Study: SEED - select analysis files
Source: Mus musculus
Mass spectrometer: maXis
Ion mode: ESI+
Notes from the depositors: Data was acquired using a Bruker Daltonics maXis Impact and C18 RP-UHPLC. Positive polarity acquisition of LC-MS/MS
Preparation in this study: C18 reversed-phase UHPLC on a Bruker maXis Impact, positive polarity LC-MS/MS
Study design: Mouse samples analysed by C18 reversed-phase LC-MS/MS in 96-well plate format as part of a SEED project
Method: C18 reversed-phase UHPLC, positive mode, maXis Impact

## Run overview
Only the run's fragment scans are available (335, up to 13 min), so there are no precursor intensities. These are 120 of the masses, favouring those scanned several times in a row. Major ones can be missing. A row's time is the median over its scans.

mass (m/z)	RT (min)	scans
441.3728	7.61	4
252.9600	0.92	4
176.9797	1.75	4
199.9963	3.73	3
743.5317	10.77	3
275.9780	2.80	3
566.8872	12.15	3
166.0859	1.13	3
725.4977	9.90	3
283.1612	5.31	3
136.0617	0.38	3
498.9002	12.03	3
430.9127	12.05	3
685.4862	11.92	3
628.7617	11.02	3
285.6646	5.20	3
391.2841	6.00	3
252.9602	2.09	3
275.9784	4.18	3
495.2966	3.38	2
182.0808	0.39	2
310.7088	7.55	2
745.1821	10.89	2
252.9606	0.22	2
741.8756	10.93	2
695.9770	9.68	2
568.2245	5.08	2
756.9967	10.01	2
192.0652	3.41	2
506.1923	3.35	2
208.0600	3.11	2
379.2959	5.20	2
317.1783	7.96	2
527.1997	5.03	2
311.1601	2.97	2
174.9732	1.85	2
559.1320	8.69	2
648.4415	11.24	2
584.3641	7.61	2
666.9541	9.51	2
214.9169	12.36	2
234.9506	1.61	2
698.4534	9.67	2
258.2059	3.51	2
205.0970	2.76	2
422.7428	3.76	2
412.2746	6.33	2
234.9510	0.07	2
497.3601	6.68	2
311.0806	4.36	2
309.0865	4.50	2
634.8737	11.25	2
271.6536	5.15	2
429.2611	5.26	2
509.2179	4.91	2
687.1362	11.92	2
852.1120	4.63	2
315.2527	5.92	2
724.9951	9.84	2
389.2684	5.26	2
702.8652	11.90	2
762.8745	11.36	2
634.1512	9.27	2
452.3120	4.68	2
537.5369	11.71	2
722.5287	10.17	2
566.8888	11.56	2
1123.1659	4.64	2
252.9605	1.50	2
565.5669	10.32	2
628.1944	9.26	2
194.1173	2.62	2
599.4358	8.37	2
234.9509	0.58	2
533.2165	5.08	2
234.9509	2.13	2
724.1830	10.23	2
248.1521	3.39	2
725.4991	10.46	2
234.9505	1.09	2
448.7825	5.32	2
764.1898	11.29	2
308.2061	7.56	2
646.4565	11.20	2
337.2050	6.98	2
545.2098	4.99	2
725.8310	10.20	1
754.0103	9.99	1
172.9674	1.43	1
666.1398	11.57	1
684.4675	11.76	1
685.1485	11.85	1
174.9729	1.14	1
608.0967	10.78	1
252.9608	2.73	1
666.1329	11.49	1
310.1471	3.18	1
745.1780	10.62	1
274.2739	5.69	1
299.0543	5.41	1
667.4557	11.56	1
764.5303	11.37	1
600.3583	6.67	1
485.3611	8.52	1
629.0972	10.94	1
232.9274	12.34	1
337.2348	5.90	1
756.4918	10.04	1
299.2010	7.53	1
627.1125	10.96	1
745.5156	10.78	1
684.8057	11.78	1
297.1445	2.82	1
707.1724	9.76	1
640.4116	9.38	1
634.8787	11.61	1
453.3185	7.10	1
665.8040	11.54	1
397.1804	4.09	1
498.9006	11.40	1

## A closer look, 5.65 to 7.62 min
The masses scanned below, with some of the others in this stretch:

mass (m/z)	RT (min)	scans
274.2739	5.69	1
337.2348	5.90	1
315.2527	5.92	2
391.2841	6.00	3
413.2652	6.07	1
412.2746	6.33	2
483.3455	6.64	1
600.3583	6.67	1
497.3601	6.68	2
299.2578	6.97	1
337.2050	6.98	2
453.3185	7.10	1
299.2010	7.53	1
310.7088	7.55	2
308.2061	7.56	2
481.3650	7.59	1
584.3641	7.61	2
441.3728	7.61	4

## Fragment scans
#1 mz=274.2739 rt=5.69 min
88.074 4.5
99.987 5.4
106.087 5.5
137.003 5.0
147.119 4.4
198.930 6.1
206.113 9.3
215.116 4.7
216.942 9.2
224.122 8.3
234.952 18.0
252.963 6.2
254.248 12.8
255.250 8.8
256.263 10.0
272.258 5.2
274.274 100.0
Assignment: The ion is C16H36NO2+.

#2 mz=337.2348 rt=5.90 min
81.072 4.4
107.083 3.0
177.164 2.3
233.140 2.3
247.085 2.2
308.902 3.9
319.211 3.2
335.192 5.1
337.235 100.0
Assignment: The ion is C18H34NaO4+. Another ion of the same compound would help confirm this.

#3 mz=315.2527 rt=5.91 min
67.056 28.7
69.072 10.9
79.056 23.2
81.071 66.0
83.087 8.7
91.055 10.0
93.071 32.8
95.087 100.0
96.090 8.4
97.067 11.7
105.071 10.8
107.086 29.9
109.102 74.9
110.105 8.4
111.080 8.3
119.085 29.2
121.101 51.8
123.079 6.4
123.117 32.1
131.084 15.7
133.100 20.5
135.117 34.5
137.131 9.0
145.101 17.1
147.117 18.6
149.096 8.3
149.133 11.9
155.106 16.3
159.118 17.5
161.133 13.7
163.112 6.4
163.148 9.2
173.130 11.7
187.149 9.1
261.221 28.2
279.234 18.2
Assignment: Ion C18H35O4+, likely [M+H]+ of C18H34O4; structure open.
Structure candidates for C18H34O4 [M+H]+, most likely first:
- 18-hydroxy-(9,10)-epoxy-octadecanoate, O=C(O)CCCCCCCC1OC1CCCCCCCCO, p=0.11
- other, p=0.89
Peak formulas, by exact mass:
- 261.221: C18H29O+ loss of 3 H2O
- 163.148: C12H19+
- 163.112: C11H15O+
- 161.133: C12H17+
- 155.106: C9H15O2+ loss of C9H20O2
- 149.133: C11H17+
- 149.096: C10H13O+
- 147.117: C11H15+
- 145.101: C11H13+
- 135.117: C10H15+
- 133.100: C10H13+
- 123.117: C9H15+ loss of C9H20O4
- 121.101: C9H13+
- 119.085: C9H11+
- 111.080: C7H11O+
- 109.102: C8H13+
- 107.086: C8H11+
- 95.087: C7H11+
- 93.071: C7H9+
- 91.055: C7H7+

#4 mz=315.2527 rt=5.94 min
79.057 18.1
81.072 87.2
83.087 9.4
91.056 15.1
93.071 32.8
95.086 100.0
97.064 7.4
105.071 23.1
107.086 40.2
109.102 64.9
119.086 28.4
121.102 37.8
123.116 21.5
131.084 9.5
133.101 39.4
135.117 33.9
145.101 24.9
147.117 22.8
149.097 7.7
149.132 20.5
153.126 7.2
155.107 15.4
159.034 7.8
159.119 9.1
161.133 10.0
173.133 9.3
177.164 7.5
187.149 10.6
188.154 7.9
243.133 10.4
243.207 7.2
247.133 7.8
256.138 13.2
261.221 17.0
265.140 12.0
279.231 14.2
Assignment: Ion C18H35O4+, likely [M+H]+ of C18H34O4; structure open.
Structure candidates for C18H34O4 [M+H]+, most likely first:
- 18-hydroxy-(9,10)-epoxy-octadecanoate, O=C(O)CCCCCCCC1OC1CCCCCCCCO, p=0.10
- other, p=0.90
Peak formulas, by exact mass:
- 279.231: C18H31O2+ loss of 2 H2O
- 261.221: C18H29O+ loss of 3 H2O
- 173.133: C13H17+
- 161.133: C12H17+
- 155.107: C9H15O2+ loss of C9H20O2
- 149.132: C11H17+
- 149.097: C10H13O+
- 147.117: C11H15+
- 145.101: C11H13+
- 135.117: C10H15+
- 133.101: C10H13+
- 123.116: C9H15+ loss of C9H20O4
- 121.102: C9H13+
- 119.086: C9H11+
- 109.102: C8H13+
- 107.086: C8H11+
- 105.071: C8H9+
- 97.064: C6H9O+
- 95.086: C7H11+

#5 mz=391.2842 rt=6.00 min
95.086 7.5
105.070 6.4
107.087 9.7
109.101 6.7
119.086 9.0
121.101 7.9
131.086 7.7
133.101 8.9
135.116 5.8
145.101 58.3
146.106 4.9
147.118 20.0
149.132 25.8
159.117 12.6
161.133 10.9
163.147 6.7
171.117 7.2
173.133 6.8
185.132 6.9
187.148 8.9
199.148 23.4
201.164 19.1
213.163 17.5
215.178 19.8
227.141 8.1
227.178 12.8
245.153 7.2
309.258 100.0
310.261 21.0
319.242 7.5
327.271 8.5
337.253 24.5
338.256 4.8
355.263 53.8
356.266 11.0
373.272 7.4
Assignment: Neutral formula C24H38O4 ([M+H]+); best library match 12-Ketolithocholic acid, SMILES CC(CCC(=O)O)C1CCC2C3CCC4CC(O)CCC4(C)C3CC(=O)C12C. A positional isomer or stereoisomer could give the same spectrum. Compound class: Lipids and lipid-like molecules / Steroids and steroid derivatives.
Peak formulas, by exact mass:
- 355.263: C24H35O2+ loss of 2 H2O
- 337.253: C24H33O+ loss of 3 H2O
- 319.242: C24H31+
- 309.258: C23H33+
- 245.153: C16H21O2+ loss of C8H18O2
- 213.163: C16H21+ loss of C8H18O4
- 201.164: C15H21+ loss of C9H18O4
- 199.148: C15H19+ loss of C9H20O4
- 187.148: C14H19+
- 185.132: C14H17+
- 173.133: C13H17+
- 171.117: C13H15+
- 161.133: C12H17+
- 159.117: C12H15+
- 149.132: C11H17+
- 145.101: C11H13+
- 135.116: C10H15+
- 133.101: C10H13+
- 131.086: C10H11+
- 121.101: C9H13+
- 119.086: C9H11+
- 109.101: C8H13+
- 105.070: C8H9+
- 95.086: C7H11+

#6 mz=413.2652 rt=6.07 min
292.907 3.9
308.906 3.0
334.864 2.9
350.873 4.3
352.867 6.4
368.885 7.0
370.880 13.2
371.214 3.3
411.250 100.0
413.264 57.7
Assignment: Elutes with scan 5, and together they fit one molecule, C24H38O4, as [M+H]+ there and [M+Na]+ here. That would make the ion C24H38NaO4+.

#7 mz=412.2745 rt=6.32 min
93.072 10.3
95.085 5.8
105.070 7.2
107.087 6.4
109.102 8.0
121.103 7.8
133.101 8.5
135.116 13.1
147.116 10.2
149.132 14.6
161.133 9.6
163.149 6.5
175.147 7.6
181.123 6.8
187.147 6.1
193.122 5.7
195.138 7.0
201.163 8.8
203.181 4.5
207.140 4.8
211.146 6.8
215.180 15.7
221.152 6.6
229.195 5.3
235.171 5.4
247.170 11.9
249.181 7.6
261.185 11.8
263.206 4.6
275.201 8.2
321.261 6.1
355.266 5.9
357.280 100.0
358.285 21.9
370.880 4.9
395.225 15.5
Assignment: Small ions: 161.133 C12H17+, 149.132 C11H17+, 147.116 C11H15+, 135.116 C10H15+, 133.101 C10H13+, 109.102 C8H13+, 105.070 C8H9+, 95.085 C7H11+.

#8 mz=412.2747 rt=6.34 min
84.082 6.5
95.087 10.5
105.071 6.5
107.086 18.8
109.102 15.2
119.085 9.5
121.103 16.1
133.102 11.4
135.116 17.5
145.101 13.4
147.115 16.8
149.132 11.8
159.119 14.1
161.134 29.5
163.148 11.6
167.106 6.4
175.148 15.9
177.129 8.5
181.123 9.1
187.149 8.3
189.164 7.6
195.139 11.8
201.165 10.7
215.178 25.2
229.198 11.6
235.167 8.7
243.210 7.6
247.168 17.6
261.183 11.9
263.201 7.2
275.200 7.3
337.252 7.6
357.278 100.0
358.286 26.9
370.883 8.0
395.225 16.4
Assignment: Small ions: 163.148 C12H19+, 149.132 C11H17+, 145.101 C11H13+, 133.102 C10H13+, 109.102 C8H13+, 107.086 C8H11+.

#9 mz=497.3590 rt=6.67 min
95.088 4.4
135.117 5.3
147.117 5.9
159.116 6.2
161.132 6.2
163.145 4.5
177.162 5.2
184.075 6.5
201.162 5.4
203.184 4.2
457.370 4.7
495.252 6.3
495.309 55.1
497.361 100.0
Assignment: Small ions: 161.132 C12H17+, 159.116 C12H15+, 147.117 C11H15+, 135.117 C10H15+.

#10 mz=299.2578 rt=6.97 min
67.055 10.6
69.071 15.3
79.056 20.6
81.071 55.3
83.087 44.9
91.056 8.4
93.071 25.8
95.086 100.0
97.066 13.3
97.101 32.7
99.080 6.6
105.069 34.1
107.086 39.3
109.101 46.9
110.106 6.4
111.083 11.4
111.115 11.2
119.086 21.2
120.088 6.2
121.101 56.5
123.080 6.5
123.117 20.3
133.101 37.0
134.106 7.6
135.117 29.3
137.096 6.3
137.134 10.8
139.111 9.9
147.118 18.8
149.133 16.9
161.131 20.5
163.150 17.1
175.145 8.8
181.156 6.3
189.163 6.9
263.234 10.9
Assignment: A weak lead: FA 18:1;O, C18H34O3, [M+H]+.
Peak formulas, by exact mass:
- 149.133: C11H17+
- 147.118: C11H15+
- 139.111: C9H15O+ loss of C9H20O2
- 137.096: C9H13O+
- 135.117: C10H15+
- 133.101: C10H13+
- 123.117: C9H15+ loss of C9H20O3
- 123.080: C8H11O+
- 121.101: C9H13+
- 119.086: C9H11+
- 109.101: C8H13+ loss of C10H22O3
- 107.086: C8H11+
- 105.069: C8H9+
- 99.080: C6H11O+
- 97.101: C7H13+
- 95.086: C7H11+

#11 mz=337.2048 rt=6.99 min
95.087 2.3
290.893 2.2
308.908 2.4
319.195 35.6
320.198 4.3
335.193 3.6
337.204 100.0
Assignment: Ranked ion formulas (unconfirmed): C17H29N4OS+, score 0.12; C19H30ClN2O+, score 0.11. Precursor loses H2O to 319.195.

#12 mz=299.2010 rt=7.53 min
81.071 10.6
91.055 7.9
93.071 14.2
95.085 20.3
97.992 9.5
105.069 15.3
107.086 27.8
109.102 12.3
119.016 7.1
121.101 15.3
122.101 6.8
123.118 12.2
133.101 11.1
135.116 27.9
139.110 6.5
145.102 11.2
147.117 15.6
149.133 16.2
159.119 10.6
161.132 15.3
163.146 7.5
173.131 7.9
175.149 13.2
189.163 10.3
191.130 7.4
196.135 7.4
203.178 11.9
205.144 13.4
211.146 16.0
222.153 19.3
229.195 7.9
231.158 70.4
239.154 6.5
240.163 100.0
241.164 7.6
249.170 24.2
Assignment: Small ions: 149.133 C11H17+, 147.117 C11H15+, 133.101 C10H13+, 121.101 C9H13+, 107.086 C8H11+, 105.069 C8H9+, 93.071 C7H9+.

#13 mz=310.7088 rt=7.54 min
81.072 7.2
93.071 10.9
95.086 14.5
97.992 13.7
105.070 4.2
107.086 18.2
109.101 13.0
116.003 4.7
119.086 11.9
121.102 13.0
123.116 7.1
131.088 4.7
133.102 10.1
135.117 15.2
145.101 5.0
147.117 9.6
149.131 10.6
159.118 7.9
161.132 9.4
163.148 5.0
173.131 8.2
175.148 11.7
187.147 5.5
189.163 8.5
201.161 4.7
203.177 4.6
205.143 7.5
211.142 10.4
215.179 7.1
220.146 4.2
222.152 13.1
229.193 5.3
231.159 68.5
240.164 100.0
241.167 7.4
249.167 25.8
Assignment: Small ions: 109.101 C8H13+.

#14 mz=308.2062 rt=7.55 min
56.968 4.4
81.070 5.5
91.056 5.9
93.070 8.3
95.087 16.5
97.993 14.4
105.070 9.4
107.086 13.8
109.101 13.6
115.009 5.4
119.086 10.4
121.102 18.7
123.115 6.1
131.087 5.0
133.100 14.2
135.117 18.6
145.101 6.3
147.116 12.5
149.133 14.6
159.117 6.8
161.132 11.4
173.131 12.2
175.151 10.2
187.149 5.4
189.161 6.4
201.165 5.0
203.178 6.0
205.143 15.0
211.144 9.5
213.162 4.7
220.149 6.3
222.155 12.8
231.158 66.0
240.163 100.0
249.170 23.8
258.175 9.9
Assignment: Small ions: 159.117 C12H15+, 149.133 C11H17+, 135.117 C10H15+, 121.102 C9H13+, 109.101 C8H13+, 107.086 C8H11+, 105.070 C8H9+, 93.070 C7H9+, 81.070 C6H9+.

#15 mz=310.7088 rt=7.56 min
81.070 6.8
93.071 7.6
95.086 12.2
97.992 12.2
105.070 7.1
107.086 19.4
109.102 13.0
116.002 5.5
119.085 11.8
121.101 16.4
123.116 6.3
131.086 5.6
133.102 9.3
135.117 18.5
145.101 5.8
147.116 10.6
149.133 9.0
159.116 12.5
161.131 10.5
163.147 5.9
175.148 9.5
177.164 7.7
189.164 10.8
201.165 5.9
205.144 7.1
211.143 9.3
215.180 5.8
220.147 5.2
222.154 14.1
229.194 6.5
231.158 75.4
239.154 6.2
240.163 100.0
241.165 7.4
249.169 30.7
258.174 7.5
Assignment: Small ions: 109.102 C8H13+, 107.086 C8H11+, 105.070 C8H9+, 81.070 C6H9+.

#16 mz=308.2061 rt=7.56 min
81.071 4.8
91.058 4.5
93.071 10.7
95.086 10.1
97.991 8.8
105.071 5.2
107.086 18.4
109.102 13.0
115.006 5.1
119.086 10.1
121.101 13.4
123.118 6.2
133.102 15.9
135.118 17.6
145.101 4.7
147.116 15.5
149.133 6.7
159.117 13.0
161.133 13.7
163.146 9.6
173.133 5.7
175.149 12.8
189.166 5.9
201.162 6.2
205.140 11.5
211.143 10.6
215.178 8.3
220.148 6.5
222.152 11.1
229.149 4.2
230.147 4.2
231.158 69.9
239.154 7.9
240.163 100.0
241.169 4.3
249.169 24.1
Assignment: Small ions: 173.133 C13H17+, 161.133 C12H17+, 159.117 C12H15+, 133.102 C10H13+, 121.101 C9H13+, 119.086 C9H11+, 107.086 C8H11+, 95.086 C7H11+.

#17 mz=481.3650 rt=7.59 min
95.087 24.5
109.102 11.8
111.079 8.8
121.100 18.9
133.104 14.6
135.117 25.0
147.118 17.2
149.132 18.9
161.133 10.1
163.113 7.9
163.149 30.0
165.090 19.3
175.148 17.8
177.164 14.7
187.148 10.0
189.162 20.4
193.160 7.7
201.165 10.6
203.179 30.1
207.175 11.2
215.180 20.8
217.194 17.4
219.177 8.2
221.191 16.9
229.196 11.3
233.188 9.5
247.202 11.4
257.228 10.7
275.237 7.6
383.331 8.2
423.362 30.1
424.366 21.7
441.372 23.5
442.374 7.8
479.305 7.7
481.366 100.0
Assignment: Ion C30H50NaO3+, likely [M+Na]+ of C30H50O3; structure open.
Peak formulas, by exact mass:
- 481.366: C30H50NaO3+ (precursor)
- 441.372: C30H49O2+ loss of HNaO
- 424.366: C28H49NaO+•
- 423.362: C30H47O+
- 383.331: C27H43O+ loss of C3H7NaO2
- 275.237: C19H31O+
- 233.188: C14H26NaO+
- 229.196: C17H25+
- 221.191: C15H25O+
- 215.180: C16H23+
- 207.175: C14H23O+
- 203.179: C15H23+
- 187.148: C14H19+
- 177.164: C13H21+
- 175.148: C13H19+
- 165.090: C10H13O2+
- 163.149: C12H19+
- 163.113: C11H15O+
- 161.133: C12H17+
- 149.132: C11H17+
- 135.117: C10H15+
- 121.100: C9H13+
- 109.102: C8H13+

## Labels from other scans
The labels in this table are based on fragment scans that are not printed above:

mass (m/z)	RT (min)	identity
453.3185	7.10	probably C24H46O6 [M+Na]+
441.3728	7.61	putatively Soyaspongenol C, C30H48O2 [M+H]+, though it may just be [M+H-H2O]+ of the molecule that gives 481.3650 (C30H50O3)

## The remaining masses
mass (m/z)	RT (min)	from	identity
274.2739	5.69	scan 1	probably C16H36NO2+
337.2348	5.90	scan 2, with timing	probably [M+Na]+ of the molecule that gives 315.2527 (C18H34O4)
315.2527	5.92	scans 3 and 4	probably C18H34O4 [M+H]+
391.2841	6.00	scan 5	putatively 12-Ketolithocholic acid, C24H38O4 [M+H]+
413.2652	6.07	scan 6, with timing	probably [M+Na]+ of the molecule that gives 391.2841 (putatively 12-Ketolithocholic acid)
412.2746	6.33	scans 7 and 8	not assigned
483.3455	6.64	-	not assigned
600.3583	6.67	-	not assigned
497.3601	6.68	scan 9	not assigned
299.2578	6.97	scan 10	tentatively FA 18:1;O, C18H34O3 [M+H]+
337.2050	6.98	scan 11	not assigned
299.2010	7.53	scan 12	not assigned
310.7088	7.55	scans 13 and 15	not assigned
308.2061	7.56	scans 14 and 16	not assigned
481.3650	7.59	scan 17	probably C30H50O3 [M+Na]+
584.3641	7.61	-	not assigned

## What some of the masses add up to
- At 5.92 min, 2 masses probably come from one molecule, C18H34O4: 315.2527 [M+H]+ and 337.2348 [M+Na]+.
- At 6.00 min, 2 masses probably come from one molecule, putatively 12-Ketolithocholic acid (C24H38O4): 391.2841 [M+H]+ and 413.2652 [M+Na]+.